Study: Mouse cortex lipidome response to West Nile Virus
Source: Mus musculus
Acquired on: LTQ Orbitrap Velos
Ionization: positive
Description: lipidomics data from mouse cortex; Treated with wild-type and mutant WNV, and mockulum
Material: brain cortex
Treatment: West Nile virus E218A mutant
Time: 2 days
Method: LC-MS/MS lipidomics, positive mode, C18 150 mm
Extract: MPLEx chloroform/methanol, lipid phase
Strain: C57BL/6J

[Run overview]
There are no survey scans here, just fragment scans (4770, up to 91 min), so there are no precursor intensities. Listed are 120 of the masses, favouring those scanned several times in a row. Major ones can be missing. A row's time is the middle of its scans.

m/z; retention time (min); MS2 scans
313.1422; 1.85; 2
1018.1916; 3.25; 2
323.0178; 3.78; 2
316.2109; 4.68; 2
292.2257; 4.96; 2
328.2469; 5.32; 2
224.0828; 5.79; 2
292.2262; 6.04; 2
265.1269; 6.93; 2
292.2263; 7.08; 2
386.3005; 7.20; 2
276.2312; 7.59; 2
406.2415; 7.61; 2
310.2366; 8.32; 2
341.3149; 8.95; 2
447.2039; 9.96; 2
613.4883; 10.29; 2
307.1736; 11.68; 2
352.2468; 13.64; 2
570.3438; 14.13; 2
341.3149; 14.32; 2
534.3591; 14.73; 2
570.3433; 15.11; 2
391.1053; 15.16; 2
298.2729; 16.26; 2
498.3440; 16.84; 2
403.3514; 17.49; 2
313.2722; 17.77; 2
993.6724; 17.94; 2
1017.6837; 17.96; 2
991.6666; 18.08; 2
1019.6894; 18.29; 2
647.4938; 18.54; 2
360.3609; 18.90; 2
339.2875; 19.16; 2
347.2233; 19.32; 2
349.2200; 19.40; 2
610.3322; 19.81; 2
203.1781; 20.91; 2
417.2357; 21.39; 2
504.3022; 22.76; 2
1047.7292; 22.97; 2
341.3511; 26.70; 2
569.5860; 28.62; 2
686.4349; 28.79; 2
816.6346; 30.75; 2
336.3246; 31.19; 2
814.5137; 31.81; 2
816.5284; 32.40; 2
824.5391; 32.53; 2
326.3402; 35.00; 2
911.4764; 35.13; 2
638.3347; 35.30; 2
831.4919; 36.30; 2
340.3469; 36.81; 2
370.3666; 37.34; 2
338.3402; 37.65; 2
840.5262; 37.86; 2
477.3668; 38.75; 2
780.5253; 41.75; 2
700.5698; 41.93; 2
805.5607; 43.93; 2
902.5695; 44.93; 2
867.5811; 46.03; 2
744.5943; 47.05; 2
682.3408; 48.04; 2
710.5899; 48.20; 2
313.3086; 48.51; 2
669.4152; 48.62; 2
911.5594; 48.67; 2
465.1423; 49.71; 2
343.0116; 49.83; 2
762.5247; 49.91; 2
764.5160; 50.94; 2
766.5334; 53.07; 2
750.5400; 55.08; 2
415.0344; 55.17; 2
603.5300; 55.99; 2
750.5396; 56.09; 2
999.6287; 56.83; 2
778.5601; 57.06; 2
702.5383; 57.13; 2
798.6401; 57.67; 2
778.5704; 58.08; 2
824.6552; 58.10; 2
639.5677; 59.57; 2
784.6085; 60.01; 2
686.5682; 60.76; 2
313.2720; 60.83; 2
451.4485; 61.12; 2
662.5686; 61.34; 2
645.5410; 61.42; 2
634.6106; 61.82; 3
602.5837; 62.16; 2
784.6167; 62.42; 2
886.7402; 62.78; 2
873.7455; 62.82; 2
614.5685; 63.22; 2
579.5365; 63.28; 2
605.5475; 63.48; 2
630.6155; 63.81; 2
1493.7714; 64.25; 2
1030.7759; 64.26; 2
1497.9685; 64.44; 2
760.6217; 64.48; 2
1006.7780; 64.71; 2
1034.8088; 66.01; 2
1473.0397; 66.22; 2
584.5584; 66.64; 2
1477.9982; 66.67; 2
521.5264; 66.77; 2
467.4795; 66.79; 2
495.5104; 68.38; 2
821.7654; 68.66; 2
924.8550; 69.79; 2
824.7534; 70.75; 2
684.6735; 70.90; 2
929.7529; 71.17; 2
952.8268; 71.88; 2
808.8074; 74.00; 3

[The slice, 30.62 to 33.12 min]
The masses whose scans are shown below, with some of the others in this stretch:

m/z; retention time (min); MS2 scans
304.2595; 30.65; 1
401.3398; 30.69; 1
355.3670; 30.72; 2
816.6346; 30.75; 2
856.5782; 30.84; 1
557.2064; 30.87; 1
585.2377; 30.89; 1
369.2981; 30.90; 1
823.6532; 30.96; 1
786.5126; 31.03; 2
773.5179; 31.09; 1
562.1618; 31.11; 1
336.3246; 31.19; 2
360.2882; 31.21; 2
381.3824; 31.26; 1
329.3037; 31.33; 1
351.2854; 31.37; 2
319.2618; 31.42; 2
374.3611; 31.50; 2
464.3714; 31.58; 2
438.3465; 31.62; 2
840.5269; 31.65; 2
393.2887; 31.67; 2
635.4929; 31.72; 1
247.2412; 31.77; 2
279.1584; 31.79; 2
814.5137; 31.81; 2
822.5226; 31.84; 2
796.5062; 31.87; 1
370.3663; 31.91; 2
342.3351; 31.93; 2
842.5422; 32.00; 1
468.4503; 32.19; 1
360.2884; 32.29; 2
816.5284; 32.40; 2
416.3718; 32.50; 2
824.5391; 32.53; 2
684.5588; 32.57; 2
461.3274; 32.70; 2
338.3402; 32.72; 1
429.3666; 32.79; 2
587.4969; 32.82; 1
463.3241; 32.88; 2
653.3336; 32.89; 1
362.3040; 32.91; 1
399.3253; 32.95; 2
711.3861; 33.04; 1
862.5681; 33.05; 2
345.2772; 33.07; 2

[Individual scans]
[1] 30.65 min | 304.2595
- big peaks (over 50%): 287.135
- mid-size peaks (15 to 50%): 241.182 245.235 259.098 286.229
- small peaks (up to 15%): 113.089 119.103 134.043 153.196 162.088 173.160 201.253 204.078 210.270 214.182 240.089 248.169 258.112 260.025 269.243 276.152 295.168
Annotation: Ion formula C18H35NNaO+; adduct and structure open. Another ion of the same compound would help confirm this.

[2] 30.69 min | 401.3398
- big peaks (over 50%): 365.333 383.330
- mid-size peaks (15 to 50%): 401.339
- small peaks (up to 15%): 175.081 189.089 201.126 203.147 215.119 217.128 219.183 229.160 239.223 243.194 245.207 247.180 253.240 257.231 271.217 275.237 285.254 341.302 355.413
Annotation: Likely formula C27H44O2 ([M+H]+, ion C27H45O2+). Estimated probability 0.80.
Ranked candidates for C27H44O2 [M+H]+: CC(C)CCCC(C)C1CCC2C3=C(CCC21C)C1(C)CCC(O)CC1CC3=O (0.14); CC(C)CCCC(C)C1CCC2=C3C(=O)CC4CC(O)CCC4(C)C3CCC21C (0.10); cholesta-5,7-dien-3beta,4beta-diol, CC(C)CCCC(C)C1CCC2C3=CC=C4C(O)C(O)CCC4(C)C3CCC21C (0.09); Colestolone, CC(C)CCCC(C)C1CC(=O)C2=C3CCC4CC(O)CCC4(C)C3CCC21C (0.08); CC(C)CCCC(C)C1CCC2C3=C(C(=O)CC21C)C1(C)CCC(O)CC1CC3 (0.06); not listed (0.53)
Assigned peaks: m/z 401.339 C27H45O2+ precursor; m/z 383.330 C27H43O+

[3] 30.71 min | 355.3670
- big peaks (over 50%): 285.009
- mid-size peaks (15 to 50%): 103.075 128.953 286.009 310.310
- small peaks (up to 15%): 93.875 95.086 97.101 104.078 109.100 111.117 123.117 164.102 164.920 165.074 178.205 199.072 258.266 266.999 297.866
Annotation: Likely siloxane background ion. Estimated probability 0.95.

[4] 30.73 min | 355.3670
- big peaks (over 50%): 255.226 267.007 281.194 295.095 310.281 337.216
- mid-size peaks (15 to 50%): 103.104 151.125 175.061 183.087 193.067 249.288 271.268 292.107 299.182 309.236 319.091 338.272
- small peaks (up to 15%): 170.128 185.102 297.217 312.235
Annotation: Likely siloxane background ion. This scan alone may not settle the call. Estimated probability 0.93.

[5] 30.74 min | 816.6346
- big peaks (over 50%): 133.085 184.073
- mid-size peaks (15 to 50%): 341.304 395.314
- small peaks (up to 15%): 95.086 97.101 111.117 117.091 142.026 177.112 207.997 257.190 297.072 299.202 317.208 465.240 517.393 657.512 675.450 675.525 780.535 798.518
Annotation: Fragments with one fitting formula: 117.091 C6H13O2+, 111.117 C8H15+, 97.101 C7H13+, 95.086 C7H11+.

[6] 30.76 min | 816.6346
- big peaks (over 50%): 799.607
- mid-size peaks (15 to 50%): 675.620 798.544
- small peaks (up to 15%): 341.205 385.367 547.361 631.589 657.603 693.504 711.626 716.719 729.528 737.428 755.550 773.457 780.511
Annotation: Best ion formula, uncertain: C42H90NO13+. This scan alone may not settle the call.

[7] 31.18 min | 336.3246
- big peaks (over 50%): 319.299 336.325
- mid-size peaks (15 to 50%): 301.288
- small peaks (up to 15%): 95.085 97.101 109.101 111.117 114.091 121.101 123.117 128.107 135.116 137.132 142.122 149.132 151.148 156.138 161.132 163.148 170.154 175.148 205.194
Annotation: Ion formula C22H42NO+; adduct and structure open. Estimated probability 0.98.
Assigned peaks: m/z 336.325 C22H42NO+ precursor; m/z 319.299 C22H39O+; m/z 301.288 C22H37+; m/z 205.194 C15H25+; m/z 175.148 C13H19+; m/z 170.154 C10H20NO+; m/z 163.148 C12H19+; m/z 161.132 C12H17+; m/z 156.138 C9H18NO+; m/z 151.148 C11H19+; m/z 149.132 C11H17+; m/z 142.122 C8H16NO+; m/z 137.132 C10H17+; m/z 135.116 C10H15+; m/z 128.107 C7H14NO+; m/z 123.117 C9H15+; m/z 121.101 C9H13+; m/z 114.091 C6H12NO+; m/z 111.117 C8H15+; m/z 109.101 C8H13+; m/z 97.101 C7H13+; m/z 95.085 C7H11+

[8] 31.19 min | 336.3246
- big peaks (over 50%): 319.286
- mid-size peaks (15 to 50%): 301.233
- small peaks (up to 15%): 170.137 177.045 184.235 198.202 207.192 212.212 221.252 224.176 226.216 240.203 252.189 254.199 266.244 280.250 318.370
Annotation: Best ion formula, uncertain: C22H42NO+.

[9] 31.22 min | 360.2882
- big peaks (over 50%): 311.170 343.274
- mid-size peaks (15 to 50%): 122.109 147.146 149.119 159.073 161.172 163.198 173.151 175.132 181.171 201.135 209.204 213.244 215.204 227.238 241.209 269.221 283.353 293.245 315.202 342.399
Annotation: Best ion formula, uncertain: C23H38NO2+. Much of the strong signal is not assigned to this ion.

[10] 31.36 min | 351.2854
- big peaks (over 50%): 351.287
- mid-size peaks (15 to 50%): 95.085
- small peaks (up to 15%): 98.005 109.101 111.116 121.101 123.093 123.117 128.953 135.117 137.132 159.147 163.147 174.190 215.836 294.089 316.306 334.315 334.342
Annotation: Best ion formula, uncertain: C20H40NaO3+. Estimated probability 0.54.
Ranked candidates for C20H40O3 [M+Na]+: Glycol stearate, CCCCCCCCCCCCCCCCCC(=O)OCCO (0.35); not listed (0.65)
Assigned peaks: m/z 351.287 C20H40NaO3+ precursor; m/z 163.147 C12H19+; m/z 137.132 C10H17+; m/z 135.117 C10H15+; m/z 123.117 C9H15+; m/z 121.101 C9H13+; m/z 111.116 C8H15+; m/z 109.101 C8H13+; m/z 95.085 C7H11+

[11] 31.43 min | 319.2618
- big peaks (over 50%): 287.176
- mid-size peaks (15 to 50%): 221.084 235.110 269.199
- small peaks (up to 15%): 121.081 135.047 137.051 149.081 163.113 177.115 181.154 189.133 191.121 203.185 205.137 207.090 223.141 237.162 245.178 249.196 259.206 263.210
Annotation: Ion formula C21H35O2+; adduct and structure open. This scan alone may not settle the call. Much of the strong signal is not assigned to this ion.

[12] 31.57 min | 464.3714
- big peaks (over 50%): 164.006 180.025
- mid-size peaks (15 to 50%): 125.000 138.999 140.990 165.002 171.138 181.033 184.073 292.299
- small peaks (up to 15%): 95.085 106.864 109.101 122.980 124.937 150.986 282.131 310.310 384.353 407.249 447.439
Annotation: Best ion formula, uncertain: C28H50NO4+. This scan alone may not settle the call. Much of the strong signal is not assigned to this ion.

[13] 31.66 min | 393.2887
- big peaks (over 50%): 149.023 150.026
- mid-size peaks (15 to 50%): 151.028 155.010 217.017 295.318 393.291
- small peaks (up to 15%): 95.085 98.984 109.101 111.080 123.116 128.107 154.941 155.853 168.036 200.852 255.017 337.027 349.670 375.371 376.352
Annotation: Fragments with one fitting formula: 128.107 C7H14NO+, 123.116 C9H15+, 95.085 C7H11+.

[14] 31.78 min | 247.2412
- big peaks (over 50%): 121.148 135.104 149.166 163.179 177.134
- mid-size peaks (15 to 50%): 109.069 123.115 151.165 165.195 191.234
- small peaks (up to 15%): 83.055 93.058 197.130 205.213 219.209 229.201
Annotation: Ion formula C18H31+; adduct and structure open. This scan alone may not settle the call. Much of the strong signal is not assigned to this ion.

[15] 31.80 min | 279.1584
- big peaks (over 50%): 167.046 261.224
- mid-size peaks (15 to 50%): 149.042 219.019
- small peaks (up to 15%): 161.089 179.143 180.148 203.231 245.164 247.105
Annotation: Ion formula C16H23O4+; adduct and structure open. This scan alone may not settle the call. Much of the strong signal is not assigned to this ion.

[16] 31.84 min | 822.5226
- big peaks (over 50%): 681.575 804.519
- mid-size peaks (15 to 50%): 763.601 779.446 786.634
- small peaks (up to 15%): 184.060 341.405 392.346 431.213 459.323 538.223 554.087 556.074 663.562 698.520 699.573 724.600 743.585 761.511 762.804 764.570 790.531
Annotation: Best ion formula, uncertain: C45H77NO10P+. This scan alone may not settle the call.

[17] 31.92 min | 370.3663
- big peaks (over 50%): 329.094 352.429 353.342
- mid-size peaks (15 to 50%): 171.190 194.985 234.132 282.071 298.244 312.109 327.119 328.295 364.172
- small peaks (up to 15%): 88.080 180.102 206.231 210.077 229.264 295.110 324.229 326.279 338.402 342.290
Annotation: Best ion formula, uncertain: C23H48NO2+. Much of the strong signal is not assigned to this ion.

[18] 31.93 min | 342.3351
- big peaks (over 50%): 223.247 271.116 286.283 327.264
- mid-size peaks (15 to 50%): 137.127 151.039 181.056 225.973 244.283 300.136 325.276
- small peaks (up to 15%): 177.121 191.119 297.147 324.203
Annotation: Best ion formula, uncertain: C21H44NO2+.

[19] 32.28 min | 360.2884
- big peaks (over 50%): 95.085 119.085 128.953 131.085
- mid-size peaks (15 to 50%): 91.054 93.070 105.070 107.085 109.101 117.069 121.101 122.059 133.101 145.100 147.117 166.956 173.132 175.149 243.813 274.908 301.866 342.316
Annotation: Fragments with one fitting formula: 173.132 C13H17+, 147.117 C11H15+, 133.101 C10H13+, 131.085 C10H11+, 121.101 C9H13+, 119.085 C9H11+, 117.069 C9H9+, 109.101 C8H13+, 107.085 C8H11+, 105.070 C8H9+, 95.085 C7H11+, 93.070 C7H9+, 91.054 C7H7+. Commonly read as 91.054 (benzyl or tropylium), though other structures fit.

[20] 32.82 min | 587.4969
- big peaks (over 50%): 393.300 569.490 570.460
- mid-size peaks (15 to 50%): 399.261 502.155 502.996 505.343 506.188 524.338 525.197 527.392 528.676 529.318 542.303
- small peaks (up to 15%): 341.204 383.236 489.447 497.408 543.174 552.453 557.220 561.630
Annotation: Formula candidates: C33H67N2O6+, score 0.43.

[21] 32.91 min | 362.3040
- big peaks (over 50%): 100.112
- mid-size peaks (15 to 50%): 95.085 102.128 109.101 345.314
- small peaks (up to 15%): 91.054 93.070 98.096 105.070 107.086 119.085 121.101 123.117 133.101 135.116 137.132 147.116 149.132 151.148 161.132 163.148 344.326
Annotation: Best ion formula, uncertain: C23H40NO2+. Estimated probability 0.76.
Assigned peaks: m/z 163.148 C12H19+; m/z 161.132 C12H17+; m/z 151.148 C11H19+; m/z 149.132 C11H17+; m/z 147.116 C11H15+; m/z 137.132 C10H17+; m/z 135.116 C10H15+; m/z 133.101 C10H13+; m/z 123.117 C9H15+; m/z 121.101 C9H13+; m/z 119.085 C9H11+; m/z 109.101 C8H13+; m/z 107.086 C8H11+; m/z 105.070 C8H9+; m/z 102.128 C6H16N+; m/z 100.112 C6H14N+; m/z 98.096 C6H12N+; m/z 95.085 C7H11+; m/z 93.070 C7H9+; m/z 91.054 C7H7+

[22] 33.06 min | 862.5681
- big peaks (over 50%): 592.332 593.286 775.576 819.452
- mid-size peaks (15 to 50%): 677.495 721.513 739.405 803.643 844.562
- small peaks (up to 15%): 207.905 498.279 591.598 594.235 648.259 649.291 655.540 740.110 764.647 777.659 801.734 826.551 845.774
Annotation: Neutral losses: H2O to 844.562, 2 H2O to 826.551.

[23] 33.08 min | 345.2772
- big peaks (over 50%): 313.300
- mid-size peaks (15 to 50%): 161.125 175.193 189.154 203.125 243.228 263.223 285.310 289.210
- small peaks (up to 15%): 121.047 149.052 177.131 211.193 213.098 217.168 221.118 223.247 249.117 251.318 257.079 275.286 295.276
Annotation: Ion formula C23H37O2+; adduct and structure open. This scan alone may not settle the call. Much of the strong signal is not assigned to this ion.

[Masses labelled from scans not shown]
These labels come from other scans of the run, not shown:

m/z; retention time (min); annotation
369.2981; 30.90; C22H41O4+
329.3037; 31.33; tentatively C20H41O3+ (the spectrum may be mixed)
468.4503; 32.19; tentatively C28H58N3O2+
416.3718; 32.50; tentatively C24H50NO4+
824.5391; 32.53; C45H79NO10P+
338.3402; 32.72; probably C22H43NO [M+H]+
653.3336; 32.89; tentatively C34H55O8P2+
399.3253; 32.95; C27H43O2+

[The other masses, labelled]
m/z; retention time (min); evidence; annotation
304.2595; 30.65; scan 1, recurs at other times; probably C18H35NNaO+ (perhaps background, or a peak's tail)
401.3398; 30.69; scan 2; probably C27H44O2 [M+H]+
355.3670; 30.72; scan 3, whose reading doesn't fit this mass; unassigned
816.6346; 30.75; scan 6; tentatively C42H90NO13+
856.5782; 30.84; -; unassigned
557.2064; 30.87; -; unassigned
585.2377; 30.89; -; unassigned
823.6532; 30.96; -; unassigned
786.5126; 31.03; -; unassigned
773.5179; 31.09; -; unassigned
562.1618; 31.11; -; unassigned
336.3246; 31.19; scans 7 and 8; C22H42NO+
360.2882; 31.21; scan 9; tentatively C23H38NO2+ (the spectrum may be mixed)
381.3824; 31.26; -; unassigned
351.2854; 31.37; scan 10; tentatively C20H40NaO3+
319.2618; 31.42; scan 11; probably C21H35O2+ (the spectrum may be mixed)
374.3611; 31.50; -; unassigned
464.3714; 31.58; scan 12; tentatively C28H50NO4+ (the spectrum may be mixed)
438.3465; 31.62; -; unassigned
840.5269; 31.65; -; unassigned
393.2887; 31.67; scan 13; unassigned
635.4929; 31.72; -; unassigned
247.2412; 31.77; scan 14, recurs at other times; probably C18H31+ (the spectrum may be mixed) (perhaps background, or a peak's tail)
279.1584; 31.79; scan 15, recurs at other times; probably C16H23O4+ (the spectrum may be mixed) (perhaps background, or a peak's tail)
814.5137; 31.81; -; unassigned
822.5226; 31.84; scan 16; tentatively C45H77NO10P+
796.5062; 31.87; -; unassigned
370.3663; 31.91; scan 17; tentatively C23H48NO2+ (the spectrum may be mixed)
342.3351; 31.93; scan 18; tentatively C21H44NO2+
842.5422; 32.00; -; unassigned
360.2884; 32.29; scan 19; unassigned
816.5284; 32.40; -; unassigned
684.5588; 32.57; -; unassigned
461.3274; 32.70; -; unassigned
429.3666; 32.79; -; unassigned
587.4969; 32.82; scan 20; unassigned
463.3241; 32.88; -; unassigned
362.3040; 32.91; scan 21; tentatively C23H40NO2+
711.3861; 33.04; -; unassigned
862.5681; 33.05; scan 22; unassigned
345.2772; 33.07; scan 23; probably C23H37O2+ (the spectrum may be mixed)